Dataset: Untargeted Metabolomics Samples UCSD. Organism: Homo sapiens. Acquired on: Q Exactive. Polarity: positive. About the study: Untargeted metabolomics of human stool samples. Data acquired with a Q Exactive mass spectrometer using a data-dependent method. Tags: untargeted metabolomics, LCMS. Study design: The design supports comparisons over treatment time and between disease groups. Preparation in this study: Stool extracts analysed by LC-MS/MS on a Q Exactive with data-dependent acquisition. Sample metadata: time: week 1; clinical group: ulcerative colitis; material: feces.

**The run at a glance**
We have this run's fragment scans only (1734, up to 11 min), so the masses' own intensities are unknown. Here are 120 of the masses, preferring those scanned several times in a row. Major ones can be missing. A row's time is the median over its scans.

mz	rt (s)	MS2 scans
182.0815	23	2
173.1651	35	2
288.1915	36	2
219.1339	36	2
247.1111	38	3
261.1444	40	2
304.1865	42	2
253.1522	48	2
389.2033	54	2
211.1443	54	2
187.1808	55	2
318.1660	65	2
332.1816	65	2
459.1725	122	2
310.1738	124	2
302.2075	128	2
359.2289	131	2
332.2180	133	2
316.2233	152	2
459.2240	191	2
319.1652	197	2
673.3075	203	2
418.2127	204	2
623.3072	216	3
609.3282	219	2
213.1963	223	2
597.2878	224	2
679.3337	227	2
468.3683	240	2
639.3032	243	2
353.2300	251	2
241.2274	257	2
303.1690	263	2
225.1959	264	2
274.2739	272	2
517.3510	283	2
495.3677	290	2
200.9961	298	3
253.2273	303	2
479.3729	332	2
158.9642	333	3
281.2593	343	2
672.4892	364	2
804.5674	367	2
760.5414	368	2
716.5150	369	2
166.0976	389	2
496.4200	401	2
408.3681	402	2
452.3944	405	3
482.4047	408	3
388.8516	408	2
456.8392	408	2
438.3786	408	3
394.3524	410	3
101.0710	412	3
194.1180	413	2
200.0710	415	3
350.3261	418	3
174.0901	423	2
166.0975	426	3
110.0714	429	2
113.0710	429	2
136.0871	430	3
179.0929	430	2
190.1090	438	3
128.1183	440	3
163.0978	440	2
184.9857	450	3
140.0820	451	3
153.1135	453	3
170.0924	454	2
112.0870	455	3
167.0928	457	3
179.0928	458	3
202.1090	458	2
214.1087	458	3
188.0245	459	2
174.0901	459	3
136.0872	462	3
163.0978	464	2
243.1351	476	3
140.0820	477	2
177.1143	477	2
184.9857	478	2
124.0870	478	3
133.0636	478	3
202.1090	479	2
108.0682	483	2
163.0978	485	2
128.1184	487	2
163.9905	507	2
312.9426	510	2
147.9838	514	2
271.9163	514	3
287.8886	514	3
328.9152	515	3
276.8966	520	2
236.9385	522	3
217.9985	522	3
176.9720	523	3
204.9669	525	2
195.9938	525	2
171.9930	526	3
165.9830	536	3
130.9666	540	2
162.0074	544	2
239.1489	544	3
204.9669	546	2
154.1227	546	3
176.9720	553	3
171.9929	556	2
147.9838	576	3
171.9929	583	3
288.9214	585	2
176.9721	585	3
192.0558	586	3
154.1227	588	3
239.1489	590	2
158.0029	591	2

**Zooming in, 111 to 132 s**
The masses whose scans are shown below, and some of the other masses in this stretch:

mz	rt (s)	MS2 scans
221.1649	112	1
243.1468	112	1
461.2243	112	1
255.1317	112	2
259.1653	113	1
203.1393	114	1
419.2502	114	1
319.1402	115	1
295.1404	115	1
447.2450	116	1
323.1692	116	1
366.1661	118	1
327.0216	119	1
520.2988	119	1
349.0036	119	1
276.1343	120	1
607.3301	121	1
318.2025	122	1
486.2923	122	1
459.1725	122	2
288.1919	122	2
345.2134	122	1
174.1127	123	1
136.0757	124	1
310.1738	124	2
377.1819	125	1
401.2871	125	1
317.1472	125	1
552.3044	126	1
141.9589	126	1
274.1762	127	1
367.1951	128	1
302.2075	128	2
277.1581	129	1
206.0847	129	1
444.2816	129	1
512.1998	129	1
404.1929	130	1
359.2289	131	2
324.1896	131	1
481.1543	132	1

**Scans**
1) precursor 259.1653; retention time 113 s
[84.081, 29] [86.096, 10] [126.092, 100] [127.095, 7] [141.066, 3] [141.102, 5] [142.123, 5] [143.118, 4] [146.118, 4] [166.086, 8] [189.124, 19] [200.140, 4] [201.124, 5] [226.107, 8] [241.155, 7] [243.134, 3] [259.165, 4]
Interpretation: C12H23N2O4+; most likely C12H22N2O4 as [M+H]+. No structure assigned. Estimated probability 0.96.
Fragment ions: m/z 84.081 C5H10N+; m/z 86.096 C5H12N+; m/z 126.092 C7H12NO+; m/z 141.102 C7H13N2O+; m/z 142.123 C8H16NO+; m/z 166.086 C9H12NO2+; m/z 189.124 C8H17N2O3+ (C4H6O lost); m/z 201.124 C9H17N2O3+ (C3H6O lost); m/z 241.155 C12H21N2O3+ (H2O lost); m/z 259.165 precursor
Possible structures for C12H22N2O4 [M+H]+ (probability): CCCC(=O)NC(CCCCNC(C)=O)C(=O)O (in silico) (0.20); CCCC(=O)NCCCCC(NC(C)=O)C(=O)O (in silico) (0.04); not listed (0.76)

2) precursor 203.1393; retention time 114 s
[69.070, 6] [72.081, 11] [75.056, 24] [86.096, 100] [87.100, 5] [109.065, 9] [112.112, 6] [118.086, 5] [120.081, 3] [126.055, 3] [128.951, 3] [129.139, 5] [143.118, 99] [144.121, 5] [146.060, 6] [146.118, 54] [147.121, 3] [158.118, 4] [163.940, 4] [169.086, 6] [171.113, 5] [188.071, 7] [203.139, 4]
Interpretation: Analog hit: Gly-Ile | CCC(C)C(NC(=O)CN)C(=O)O | [M+H]+ | delta +14.0157 | +CH2. 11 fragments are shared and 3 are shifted. Formula C9H18N2O3, [M+H]+. Suggests one more CH2 (methylated form or homolog). Treat the relationship as a lead only.
Fragment ions: m/z 69.070 C5H9+; m/z 72.081 C4H10N+; m/z 75.056 C2H7N2O+; m/z 86.096 C5H12N+; m/z 118.086 C5H12NO2+ (C4H7NO lost); m/z 120.081 C8H10N+; m/z 143.118 C7H15N2O+ (C2H4O2 lost); m/z 146.118 C7H16NO2+ (C2H3NO lost); m/z 158.118 C8H16NO2+ (CH3NO lost); m/z 171.113 C8H15N2O2+ (CH4O lost); m/z 203.139 precursor

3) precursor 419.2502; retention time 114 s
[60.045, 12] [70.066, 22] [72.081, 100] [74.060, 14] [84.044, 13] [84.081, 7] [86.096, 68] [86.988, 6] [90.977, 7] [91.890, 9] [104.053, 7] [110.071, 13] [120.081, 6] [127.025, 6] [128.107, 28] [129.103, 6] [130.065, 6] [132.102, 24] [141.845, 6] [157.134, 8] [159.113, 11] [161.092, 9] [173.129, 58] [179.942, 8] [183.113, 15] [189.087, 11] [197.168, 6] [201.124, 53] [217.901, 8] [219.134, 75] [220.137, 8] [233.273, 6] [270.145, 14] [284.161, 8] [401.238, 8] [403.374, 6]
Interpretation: C18H35N4O7+; most likely C18H34N4O7 as [M+H]+. No structure assigned. Estimated probability 0.96.
Fragment ions: m/z 60.045 C2H6NO+; m/z 70.066 C4H8N+; m/z 72.081 C4H10N+; m/z 74.060 C3H8NO+; m/z 84.044 C4H6NO+; m/z 84.081 C5H10N+; m/z 86.096 C5H12N+; m/z 110.071 C5H8N3+; m/z 120.081 C8H10N+; m/z 128.107 C7H14NO+; m/z 129.103 C6H13N2O+; m/z 130.065 C9H8N+; m/z 132.102 C6H14NO2+; m/z 157.134 C8H17N2O+; m/z 159.113 C7H15N2O2+; m/z 161.092 C6H13N2O3+; m/z 173.129 C8H17N2O2+; m/z 183.113 C9H15N2O2+; m/z 189.087 C7H13N2O4+; m/z 201.124 C9H17N2O3+; m/z 219.134 C9H19N2O4+; m/z 270.145 C12H20N3O4+; m/z 284.161 C13H22N3O4+
Possible structures for C18H34N4O7 [M+H]+ (probability): CC(C)CC(NC(=O)C(CO)NC(=O)C(NC(=O)C(N)C(C)C)C(C)O)C(=O)O (in silico) (0.08); CCC(C)C(NC(=O)C(CO)NC(=O)C(NC(=O)C(N)C(C)C)C(C)O)C(=O)O (in silico) (0.05); not listed (0.87)

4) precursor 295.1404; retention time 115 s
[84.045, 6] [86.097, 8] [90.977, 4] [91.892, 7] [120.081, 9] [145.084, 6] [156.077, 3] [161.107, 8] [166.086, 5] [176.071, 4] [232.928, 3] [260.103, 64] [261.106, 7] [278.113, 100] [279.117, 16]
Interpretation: C13H19N4O4+; most likely C13H15N3O4 as [M+NH4]+. No structure assigned. Estimated probability 0.79.
Fragment ions: m/z 84.045 C4H6NO+; m/z 86.097 C5H12N+; m/z 120.081 C8H10N+; m/z 161.107 C10H13N2+; m/z 166.086 C9H12NO2+; m/z 260.103 C13H14N3O3+ (H2O + NH3 lost); m/z 278.113 C13H16N3O4+ (NH3 lost)

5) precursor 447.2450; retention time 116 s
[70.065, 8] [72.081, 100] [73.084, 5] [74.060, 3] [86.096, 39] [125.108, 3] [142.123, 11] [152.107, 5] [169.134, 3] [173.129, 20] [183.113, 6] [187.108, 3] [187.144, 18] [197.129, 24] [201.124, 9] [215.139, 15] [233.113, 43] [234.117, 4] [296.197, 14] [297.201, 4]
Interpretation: C19H35N4O8+; most likely C19H34N4O8 as [M+H]+. No structure assigned. Estimated probability 0.95.
Fragment ions: m/z 70.065 C4H8N+; m/z 72.081 C4H10N+; m/z 86.096 C5H12N+; m/z 142.123 C8H16NO+; m/z 152.107 C9H14NO+; m/z 173.129 C8H17N2O2+; m/z 183.113 C9H15N2O2+; m/z 187.144 C9H19N2O2+; m/z 197.129 C10H17N2O2+; m/z 201.124 C9H17N2O3+; m/z 215.139 C10H19N2O3+; m/z 233.113 C9H17N2O5+; m/z 296.197 C15H26N3O3+
Possible structures for C19H34N4O8 [M+H]+ (probability): CCC(C)C(N)C(=O)NC(C(=O)NC(C(=O)NC(CC(=O)O)C(=O)O)C(C)C)C(C)O (in silico) (0.14); not listed (0.86)

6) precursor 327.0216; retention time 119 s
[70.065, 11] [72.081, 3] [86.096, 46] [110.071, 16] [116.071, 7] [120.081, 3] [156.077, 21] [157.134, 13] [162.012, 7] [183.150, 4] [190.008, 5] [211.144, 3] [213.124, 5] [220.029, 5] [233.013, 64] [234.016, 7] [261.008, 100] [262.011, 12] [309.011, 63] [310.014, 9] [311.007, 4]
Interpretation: Likely Hirudonucleodisulfide b, CSc1c(C(O)CO)sc2nc3[nH]c(=O)[nH]c(=O)c3nc12 (C11H10N4O4S2, [M+H]+). Estimated probability 0.71.
Fragment ions: m/z 110.071 C5H8N3+; m/z 162.012 C7H4N3S+; m/z 233.013 C9H5N4O2S+ (C2H6O2S lost); m/z 309.011 C11H9N4O3S2+ (H2O lost)
Possible structures for C11H10N4O4S2 [M+H]+ (probability): Hirudonucleodisulfide b, CSc1c(C(O)CO)sc2nc3[nH]c(=O)[nH]c(=O)c3nc12 (0.71); not listed (0.29)

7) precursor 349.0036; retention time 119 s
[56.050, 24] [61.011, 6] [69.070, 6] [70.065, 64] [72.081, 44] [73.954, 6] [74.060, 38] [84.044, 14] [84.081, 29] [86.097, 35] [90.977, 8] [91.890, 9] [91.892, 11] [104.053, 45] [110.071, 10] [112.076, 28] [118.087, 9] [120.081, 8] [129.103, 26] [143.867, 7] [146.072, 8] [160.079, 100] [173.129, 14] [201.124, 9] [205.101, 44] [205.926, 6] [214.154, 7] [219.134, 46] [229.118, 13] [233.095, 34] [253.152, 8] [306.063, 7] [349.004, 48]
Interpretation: Comes out with scan 6, and together they fit one molecule, C11H10N4O4S2, as [M+H]+ there and [M+Na]+ here. The ion is then C11H10N4NaO4S2+.

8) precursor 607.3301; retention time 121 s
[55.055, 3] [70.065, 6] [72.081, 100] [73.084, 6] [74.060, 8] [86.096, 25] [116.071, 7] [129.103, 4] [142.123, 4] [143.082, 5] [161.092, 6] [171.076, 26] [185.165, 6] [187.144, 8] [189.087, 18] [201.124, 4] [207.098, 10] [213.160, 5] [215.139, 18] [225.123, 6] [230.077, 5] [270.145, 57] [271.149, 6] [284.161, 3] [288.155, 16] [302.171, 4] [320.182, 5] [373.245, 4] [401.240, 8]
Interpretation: C25H47N6O11+; most likely C25H46N6O11 as [M+H]+. No structure assigned. Estimated probability 0.90.
Fragment ions: m/z 70.065 C4H8N+; m/z 72.081 C4H10N+; m/z 74.060 C3H8NO+; m/z 86.096 C5H12N+; m/z 116.071 C5H10NO2+; m/z 143.082 C6H11N2O2+; m/z 161.092 C6H13N2O3+; m/z 171.076 C7H11N2O3+; m/z 185.165 C10H21N2O+; m/z 187.144 C9H19N2O2+; m/z 189.087 C7H13N2O4+; m/z 207.098 C7H15N2O5+; m/z 213.160 C11H21N2O2+; m/z 215.139 C10H19N2O3+; m/z 225.123 C11H17N2O3+; m/z 230.077 C8H12N3O5+; m/z 270.145 C12H20N3O4+; m/z 288.155 C12H22N3O5+; m/z 302.171 C13H24N3O5+; m/z 320.182 C13H26N3O6+; m/z 401.240 C18H33N4O6+

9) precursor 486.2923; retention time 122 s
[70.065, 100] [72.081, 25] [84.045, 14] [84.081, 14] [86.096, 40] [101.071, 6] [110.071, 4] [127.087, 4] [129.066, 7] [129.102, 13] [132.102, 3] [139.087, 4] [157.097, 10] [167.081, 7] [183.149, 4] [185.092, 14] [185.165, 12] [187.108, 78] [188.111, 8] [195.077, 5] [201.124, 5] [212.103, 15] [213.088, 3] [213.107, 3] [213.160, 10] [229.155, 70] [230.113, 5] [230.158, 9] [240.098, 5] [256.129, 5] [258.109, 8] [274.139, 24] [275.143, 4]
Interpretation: C22H40N5O7+; most likely C22H39N5O7 as [M+H]+. No structure assigned. Estimated probability 0.95. Likely class: Polypeptides.
Fragment ions: m/z 70.065 C4H8N+; m/z 72.081 C4H10N+; m/z 84.045 C4H6NO+; m/z 84.081 C5H10N+; m/z 86.096 C5H12N+; m/z 101.071 C4H9N2O+; m/z 129.066 C5H9N2O2+; m/z 129.102 C6H13N2O+; m/z 157.097 C7H13N2O2+; m/z 167.081 C8H11N2O2+; m/z 183.149 C10H19N2O+; m/z 185.092 C8H13N2O3+; m/z 185.165 C10H21N2O+; m/z 187.108 C8H15N2O3+; m/z 195.077 C9H11N2O3+; m/z 201.124 C9H17N2O3+; m/z 212.103 C9H14N3O3+; m/z 213.160 C11H21N2O2+; m/z 229.155 C11H21N2O3+; m/z 230.113 C9H16N3O4+; m/z 240.098 C10H14N3O4+; m/z 256.129 C11H18N3O4+; m/z 258.109 C10H16N3O5+; m/z 274.139 C11H20N3O5+
Possible structures for C22H39N5O7 [M+H]+ (probability): CC(C)CC(NC(=O)C(N)C(C)C)C(=O)NC(CO)C(=O)N1CCCC1C(=O)NC(C)C(=O)O (0.11); CCC(C)C(NC(=O)C(N)C(C)C)C(=O)NC(CO)C(=O)N1CCCC1C(=O)NC(C)C(=O)O (in silico) (0.03); not listed (0.86)

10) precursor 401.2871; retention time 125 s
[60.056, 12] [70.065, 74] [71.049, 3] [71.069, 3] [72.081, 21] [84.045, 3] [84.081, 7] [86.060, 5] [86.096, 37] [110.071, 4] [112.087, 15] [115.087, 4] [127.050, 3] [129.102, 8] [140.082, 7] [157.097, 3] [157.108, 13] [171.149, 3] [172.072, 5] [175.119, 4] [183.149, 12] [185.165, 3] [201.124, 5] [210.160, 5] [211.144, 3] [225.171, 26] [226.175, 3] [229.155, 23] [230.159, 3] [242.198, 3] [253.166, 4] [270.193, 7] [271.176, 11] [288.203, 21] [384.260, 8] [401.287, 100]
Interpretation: C18H37N6O4+; most likely C18H36N6O4 as [M+H]+. No structure assigned. Estimated probability 0.98.
Fragment ions: m/z 70.065 C4H8N+; m/z 71.049 C4H7O+; m/z 72.081 C4H10N+; m/z 84.081 C5H10N+; m/z 86.060 C4H8NO+; m/z 86.096 C5H12N+; m/z 110.071 C5H8N3+; m/z 112.087 C5H10N3+; m/z 115.087 C5H11N2O+; m/z 129.102 C6H13N2O+; m/z 140.082 C6H10N3O+; m/z 157.097 C7H13N2O2+; m/z 157.108 C6H13N4O+; m/z 172.072 C6H10N3O3+; m/z 175.119 C6H15N4O2+; m/z 183.149 C10H19N2O+; m/z 201.124 C9H17N2O3+; m/z 210.160 C11H20N3O+; m/z 211.144 C11H19N2O2+; m/z 225.171 C11H21N4O+; m/z 229.155 C11H21N2O3+; m/z 242.198 C11H24N5O+; m/z 253.166 C12H21N4O2+; m/z 270.193 C12H24N5O2+; m/z 271.176 C12H23N4O3+; m/z 288.203 C12H26N5O3+; m/z 384.260 C18H34N5O4+ (NH3 lost); m/z 401.287 precursor
Possible structures for C18H36N6O4 [M+H]+ (probability): Arg-Ile-Ile, CCC(C)C(NC(=O)C(NC(=O)C(N)CCCN=C(N)N)C(C)CC)C(=O)O (0.08); Arg-Ile-Leu, CCC(C)C(NC(=O)C(N)CCCN=C(N)N)C(=O)NC(CC(C)C)C(=O)O (0.04); Arg-Leu-Ile, CCC(C)C(NC(=O)C(CC(C)C)NC(=O)C(N)CCCN=C(N)N)C(=O)O (0.04); not listed (0.84)

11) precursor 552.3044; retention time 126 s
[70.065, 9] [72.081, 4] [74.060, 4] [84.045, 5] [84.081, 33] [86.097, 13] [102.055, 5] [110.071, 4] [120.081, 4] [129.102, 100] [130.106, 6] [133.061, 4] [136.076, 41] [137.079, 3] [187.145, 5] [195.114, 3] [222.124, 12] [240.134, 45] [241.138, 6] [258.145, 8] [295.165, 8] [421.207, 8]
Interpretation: C26H42N5O8+; most likely C26H41N5O8 as [M+H]+. No structure assigned. Estimated probability 0.95. Likely class: Polypeptides.
Fragment ions: m/z 70.065 C4H8N+; m/z 72.081 C4H10N+; m/z 84.045 C4H6NO+; m/z 84.081 C5H10N+; m/z 86.097 C5H12N+; m/z 102.055 C4H8NO2+; m/z 120.081 C8H10N+; m/z 129.102 C6H13N2O+; m/z 136.076 C8H10NO+; m/z 187.145 C9H19N2O2+; m/z 222.124 C11H16N3O2+; m/z 240.134 C11H18N3O3+; m/z 258.145 C11H20N3O4+; m/z 295.165 C15H23N2O4+
Possible structures for C26H41N5O8 [M+H]+ (probability): CCC(C)C(NC(=O)C(Cc1ccc(O)cc1)NC(=O)C(CCCCN)NC(=O)C(N)CCC(=O)O)C(=O)O (in silico) (0.06); CC(C)CC(NC(=O)C(Cc1ccc(O)cc1)NC(=O)C(CCCCN)NC(=O)C(N)CCC(=O)O)C(=O)O (in silico) (0.05); not listed (0.89)

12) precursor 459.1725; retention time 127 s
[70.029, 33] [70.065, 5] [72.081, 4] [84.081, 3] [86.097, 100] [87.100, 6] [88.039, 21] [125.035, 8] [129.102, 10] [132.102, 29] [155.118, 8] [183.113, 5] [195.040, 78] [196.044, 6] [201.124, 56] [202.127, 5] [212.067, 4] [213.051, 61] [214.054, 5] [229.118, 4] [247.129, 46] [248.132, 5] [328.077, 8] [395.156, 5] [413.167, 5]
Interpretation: Ion formula probably C18H27N4O10+. Estimated probability 0.82.
Fragment ions: m/z 70.029 C3H4NO+; m/z 70.065 C4H8N+; m/z 72.081 C4H10N+; m/z 86.097 C5H12N+; m/z 88.039 C3H6NO2+; m/z 125.035 C5H5N2O2+; m/z 129.102 C6H13N2O+; m/z 132.102 C6H14NO2+; m/z 155.118 C8H15N2O+; m/z 183.113 C9H15N2O2+; m/z 195.040 C8H7N2O4+; m/z 201.124 C9H17N2O3+; m/z 213.051 C8H9N2O5+; m/z 247.129 C10H19N2O5+; m/z 328.077 C12H14N3O8+; m/z 395.156 C17H23N4O7+ (CH2O2 + H2O lost); m/z 413.167 C17H25N4O8+ (CH2O2 lost)

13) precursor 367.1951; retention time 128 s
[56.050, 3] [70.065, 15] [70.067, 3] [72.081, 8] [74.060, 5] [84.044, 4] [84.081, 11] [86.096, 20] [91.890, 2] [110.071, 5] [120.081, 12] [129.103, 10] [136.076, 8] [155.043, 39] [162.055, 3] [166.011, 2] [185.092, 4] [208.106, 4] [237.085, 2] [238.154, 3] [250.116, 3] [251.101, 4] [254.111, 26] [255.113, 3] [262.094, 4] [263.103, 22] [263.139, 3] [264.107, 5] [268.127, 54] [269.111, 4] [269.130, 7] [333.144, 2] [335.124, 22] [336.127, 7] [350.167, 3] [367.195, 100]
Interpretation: C15H28N4NaO5+; most likely C15H28N4O5 as [M+Na]+. No structure assigned. Estimated probability 0.94.
Fragment ions: m/z 56.050 C3H6N+; m/z 70.065 C4H8N+; m/z 72.081 C4H10N+; m/z 74.060 C3H8NO+; m/z 84.044 C4H6NO+; m/z 84.081 C5H10N+; m/z 86.096 C5H12N+; m/z 110.071 C5H8N3+; m/z 120.081 C8H10N+; m/z 129.103 C6H13N2O+; m/z 136.076 C8H10NO+; m/z 155.043 C4H8N2NaO3+; m/z 162.055 C9H8NO2+; m/z 166.011 C5H5NNaO4+; m/z 185.092 C8H13N2O3+; m/z 208.106 C8H15N3NaO2+; m/z 250.116 C10H17N3NaO3+; m/z 251.101 C10H16N2NaO4+; m/z 254.111 C9H17N3NaO4+; m/z 263.139 C14H19N2O3+; m/z 268.127 C10H19N3NaO4+ (C5H9NO lost); m/z 269.111 C10H18N2NaO5+ (C5H10N2 lost); m/z 367.195 precursor

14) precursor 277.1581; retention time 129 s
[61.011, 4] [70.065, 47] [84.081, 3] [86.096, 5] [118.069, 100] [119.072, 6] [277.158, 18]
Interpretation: Level 3: related to the [M+H]+ ion of Met-Leu, CSCCC(N)C(=O)NC(CC(C)C)C(=O)O, with +CH2 (+14.0157 Da). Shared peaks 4, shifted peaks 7. That gives C12H24N2O3S ([M+H]+). Most simply one more CH2 (methylated form or homolog), position undetermined.
Fragment ions: m/z 61.011 C2H5S+; m/z 70.065 C4H8N+; m/z 84.081 C5H10N+; m/z 86.096 C5H12N+; m/z 118.069 C5H12NS+; m/z 277.158 precursor

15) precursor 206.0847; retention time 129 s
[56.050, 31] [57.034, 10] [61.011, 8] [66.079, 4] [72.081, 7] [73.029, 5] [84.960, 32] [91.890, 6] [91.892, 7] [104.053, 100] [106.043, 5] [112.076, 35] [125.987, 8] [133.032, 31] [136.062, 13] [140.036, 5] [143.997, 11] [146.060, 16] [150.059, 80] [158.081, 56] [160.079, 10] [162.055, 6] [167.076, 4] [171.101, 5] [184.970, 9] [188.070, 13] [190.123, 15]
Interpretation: C8H15NO3S, [M+H]+: O=C(CC)NC(CCSC)C(=O)O or an isomer (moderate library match).
Fragment ions: m/z 56.050 C3H6N+; m/z 57.034 C3H5O+; m/z 61.011 C2H5S+; m/z 104.053 C4H10NS+; m/z 112.076 C6H10NO+ (C2H6O2S lost); m/z 133.032 C5H9O2S+ (C3H7NO lost); m/z 150.059 C5H12NO2S+ (C3H4O lost); m/z 158.081 C7H12NO3+ (CH4S lost); m/z 160.079 C7H14NOS+ (CH2O2 lost)

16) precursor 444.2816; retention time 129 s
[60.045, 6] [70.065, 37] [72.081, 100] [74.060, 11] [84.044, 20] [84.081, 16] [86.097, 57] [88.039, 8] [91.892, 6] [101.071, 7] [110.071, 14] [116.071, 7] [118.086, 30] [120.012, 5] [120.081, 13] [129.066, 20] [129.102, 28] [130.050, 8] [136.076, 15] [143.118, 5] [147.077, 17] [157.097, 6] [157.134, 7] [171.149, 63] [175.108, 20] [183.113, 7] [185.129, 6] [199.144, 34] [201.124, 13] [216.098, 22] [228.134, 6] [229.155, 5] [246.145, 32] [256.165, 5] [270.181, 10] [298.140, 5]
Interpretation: C20H38N5O6+; most likely C20H37N5O6 as [M+H]+. No structure assigned. Estimated probability 0.92.
Fragment ions: m/z 60.045 C2H6NO+; m/z 70.065 C4H8N+; m/z 72.081 C4H10N+; m/z 74.060 C3H8NO+; m/z 84.044 C4H6NO+; m/z 84.081 C5H10N+; m/z 86.097 C5H12N+; m/z 88.039 C3H6NO2+; m/z 101.071 C4H9N2O+; m/z 110.071 C5H8N3+; m/z 116.071 C5H10NO2+; m/z 118.086 C5H12NO2+; m/z 120.081 C8H10N+; m/z 129.066 C5H9N2O2+; m/z 129.102 C6H13N2O+; m/z 130.050 C5H8NO3+; m/z 136.076 C8H10NO+; m/z 143.118 C7H15N2O+; m/z 147.077 C5H11N2O3+; m/z 157.097 C7H13N2O2+; m/z 157.134 C8H17N2O+; m/z 171.149 C9H19N2O+; m/z 175.108 C7H15N2O3+; m/z 183.113 C9H15N2O2+; m/z 185.129 C9H17N2O2+; m/z 199.144 C10H19N2O2+; m/z 201.124 C9H17N2O3+; m/z 216.098 C8H14N3O4+; m/z 228.134 C10H18N3O3+; m/z 229.155 C11H21N2O3+; m/z 246.145 C10H20N3O4+; m/z 256.165 C12H22N3O3+; m/z 270.181 C13H24N3O3+; m/z 298.140 C13H20N3O5+
Possible structures for C20H37N5O6 [M+H]+ (probability): CC(NC(=O)C(NC(=O)C(N)C(C)C)C(C)C)C(=O)NCC(=O)NC(C(=O)O)C(C)C (in silico) (0.17); not listed (0.83)

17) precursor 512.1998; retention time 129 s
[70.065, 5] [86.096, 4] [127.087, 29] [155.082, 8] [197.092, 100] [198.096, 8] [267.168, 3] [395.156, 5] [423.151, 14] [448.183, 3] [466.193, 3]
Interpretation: Fragments with one fitting formula: 155.082 C7H11N2O2+, 127.087 C6H11N2O+. Candidate ion formulas, none certain: C21H30N5O10+ 0.12.

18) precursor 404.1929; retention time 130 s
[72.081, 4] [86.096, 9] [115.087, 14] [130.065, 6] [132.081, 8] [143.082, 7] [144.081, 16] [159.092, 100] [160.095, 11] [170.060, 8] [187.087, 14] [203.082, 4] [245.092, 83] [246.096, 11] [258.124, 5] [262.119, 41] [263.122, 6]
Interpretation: C19H26N5O5+; most likely C19H25N5O5 as [M+H]+. No structure assigned. Estimated probability 0.99.
Fragment ions: m/z 86.096 C5H12N+; m/z 115.087 C5H11N2O+; m/z 130.065 C9H8N+; m/z 132.081 C9H10N+; m/z 143.082 C6H11N2O2+; m/z 144.081 C10H10N+; m/z 159.092 C10H11N2+; m/z 170.060 C11H8NO+; m/z 187.087 C11H11N2O+; m/z 203.082 C11H11N2O2+; m/z 245.092 C13H13N2O3+; m/z 258.124 C14H16N3O2+; m/z 262.119 C13H16N3O3+
Possible structures for C19H25N5O5 [M+H]+ (probability): CC(N)C(=O)NC(C)C(=O)NC(Cc1c[nH]c2ccccc12)C(=O)NCC(=O)O (in silico) (0.22); not listed (0.78)

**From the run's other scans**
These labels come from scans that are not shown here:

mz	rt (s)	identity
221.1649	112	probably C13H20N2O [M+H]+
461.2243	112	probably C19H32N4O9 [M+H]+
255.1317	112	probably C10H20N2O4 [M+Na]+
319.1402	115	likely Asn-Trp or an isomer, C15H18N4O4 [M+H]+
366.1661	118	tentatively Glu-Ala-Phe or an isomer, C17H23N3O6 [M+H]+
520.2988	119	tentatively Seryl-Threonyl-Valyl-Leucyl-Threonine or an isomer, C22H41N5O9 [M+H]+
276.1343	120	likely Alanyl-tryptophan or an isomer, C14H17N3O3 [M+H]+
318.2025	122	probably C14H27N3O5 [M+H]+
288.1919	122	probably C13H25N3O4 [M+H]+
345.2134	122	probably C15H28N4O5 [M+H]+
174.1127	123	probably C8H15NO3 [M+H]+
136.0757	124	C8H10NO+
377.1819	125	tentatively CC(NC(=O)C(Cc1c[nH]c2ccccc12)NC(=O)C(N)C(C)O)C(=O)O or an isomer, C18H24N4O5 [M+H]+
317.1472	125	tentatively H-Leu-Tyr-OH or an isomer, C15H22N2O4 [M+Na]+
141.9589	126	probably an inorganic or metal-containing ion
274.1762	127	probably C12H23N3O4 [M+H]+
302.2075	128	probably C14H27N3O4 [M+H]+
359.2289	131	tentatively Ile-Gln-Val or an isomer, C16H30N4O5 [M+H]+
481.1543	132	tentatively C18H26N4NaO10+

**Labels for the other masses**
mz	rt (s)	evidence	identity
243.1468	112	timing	probably [M+Na]+ of the molecule that gives 221.1649 (C13H20N2O)
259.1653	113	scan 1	probably C12H22N2O4 [M+H]+
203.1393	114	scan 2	probably C9H18N2O3 [M+H]+
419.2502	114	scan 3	probably C18H34N4O7 [M+H]+
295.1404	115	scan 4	probably C13H15N3O4 [M+NH4]+
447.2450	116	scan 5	probably C19H34N4O8 [M+H]+
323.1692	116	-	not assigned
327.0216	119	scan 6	likely Hirudonucleodisulfide b, C11H10N4O4S2 [M+H]+
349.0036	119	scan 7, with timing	probably [M+Na]+ of the molecule that gives 327.0216 (likely Hirudonucleodisulfide b)
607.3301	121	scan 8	probably C25H46N6O11 [M+H]+
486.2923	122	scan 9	probably C22H39N5O7 [M+H]+
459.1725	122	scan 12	tentatively C18H27N4O10+
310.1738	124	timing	probably [M+Na]+ of the molecule that gives 288.1919 (C13H25N3O4)
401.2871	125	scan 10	probably C18H36N6O4 [M+H]+
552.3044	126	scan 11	probably C26H41N5O8 [M+H]+
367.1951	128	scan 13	probably C15H28N4O5 [M+Na]+
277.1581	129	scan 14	probably C12H24N2O3S [M+H]+
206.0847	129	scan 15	tentatively CCC(=O)NC(CCSC)C(=O)O or an isomer, C8H15NO3S [M+H]+
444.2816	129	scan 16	probably C20H37N5O6 [M+H]+
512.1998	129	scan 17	not assigned
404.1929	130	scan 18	probably C19H25N5O5 [M+H]+
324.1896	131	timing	probably [M+Na]+ of the molecule that gives 302.2075 (C14H27N3O4)

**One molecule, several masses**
- At 112 s, 2 masses probably come from one molecule, C13H20N2O: 221.1649 [M+H]+ and 243.1468 [M+Na]+.
- At 119 s, 2 masses probably come from one molecule, likely Hirudonucleodisulfide b (C11H10N4O4S2): 327.0216 [M+H]+ and 349.0036 [M+Na]+.
- At 122 s, 2 masses probably come from one molecule, C13H25N3O4: 288.1919 [M+H]+ and 310.1738 [M+Na]+.
- At 128 s, 2 masses probably come from one molecule, C14H27N3O4: 302.2075 [M+H]+ and 324.1896 [M+Na]+.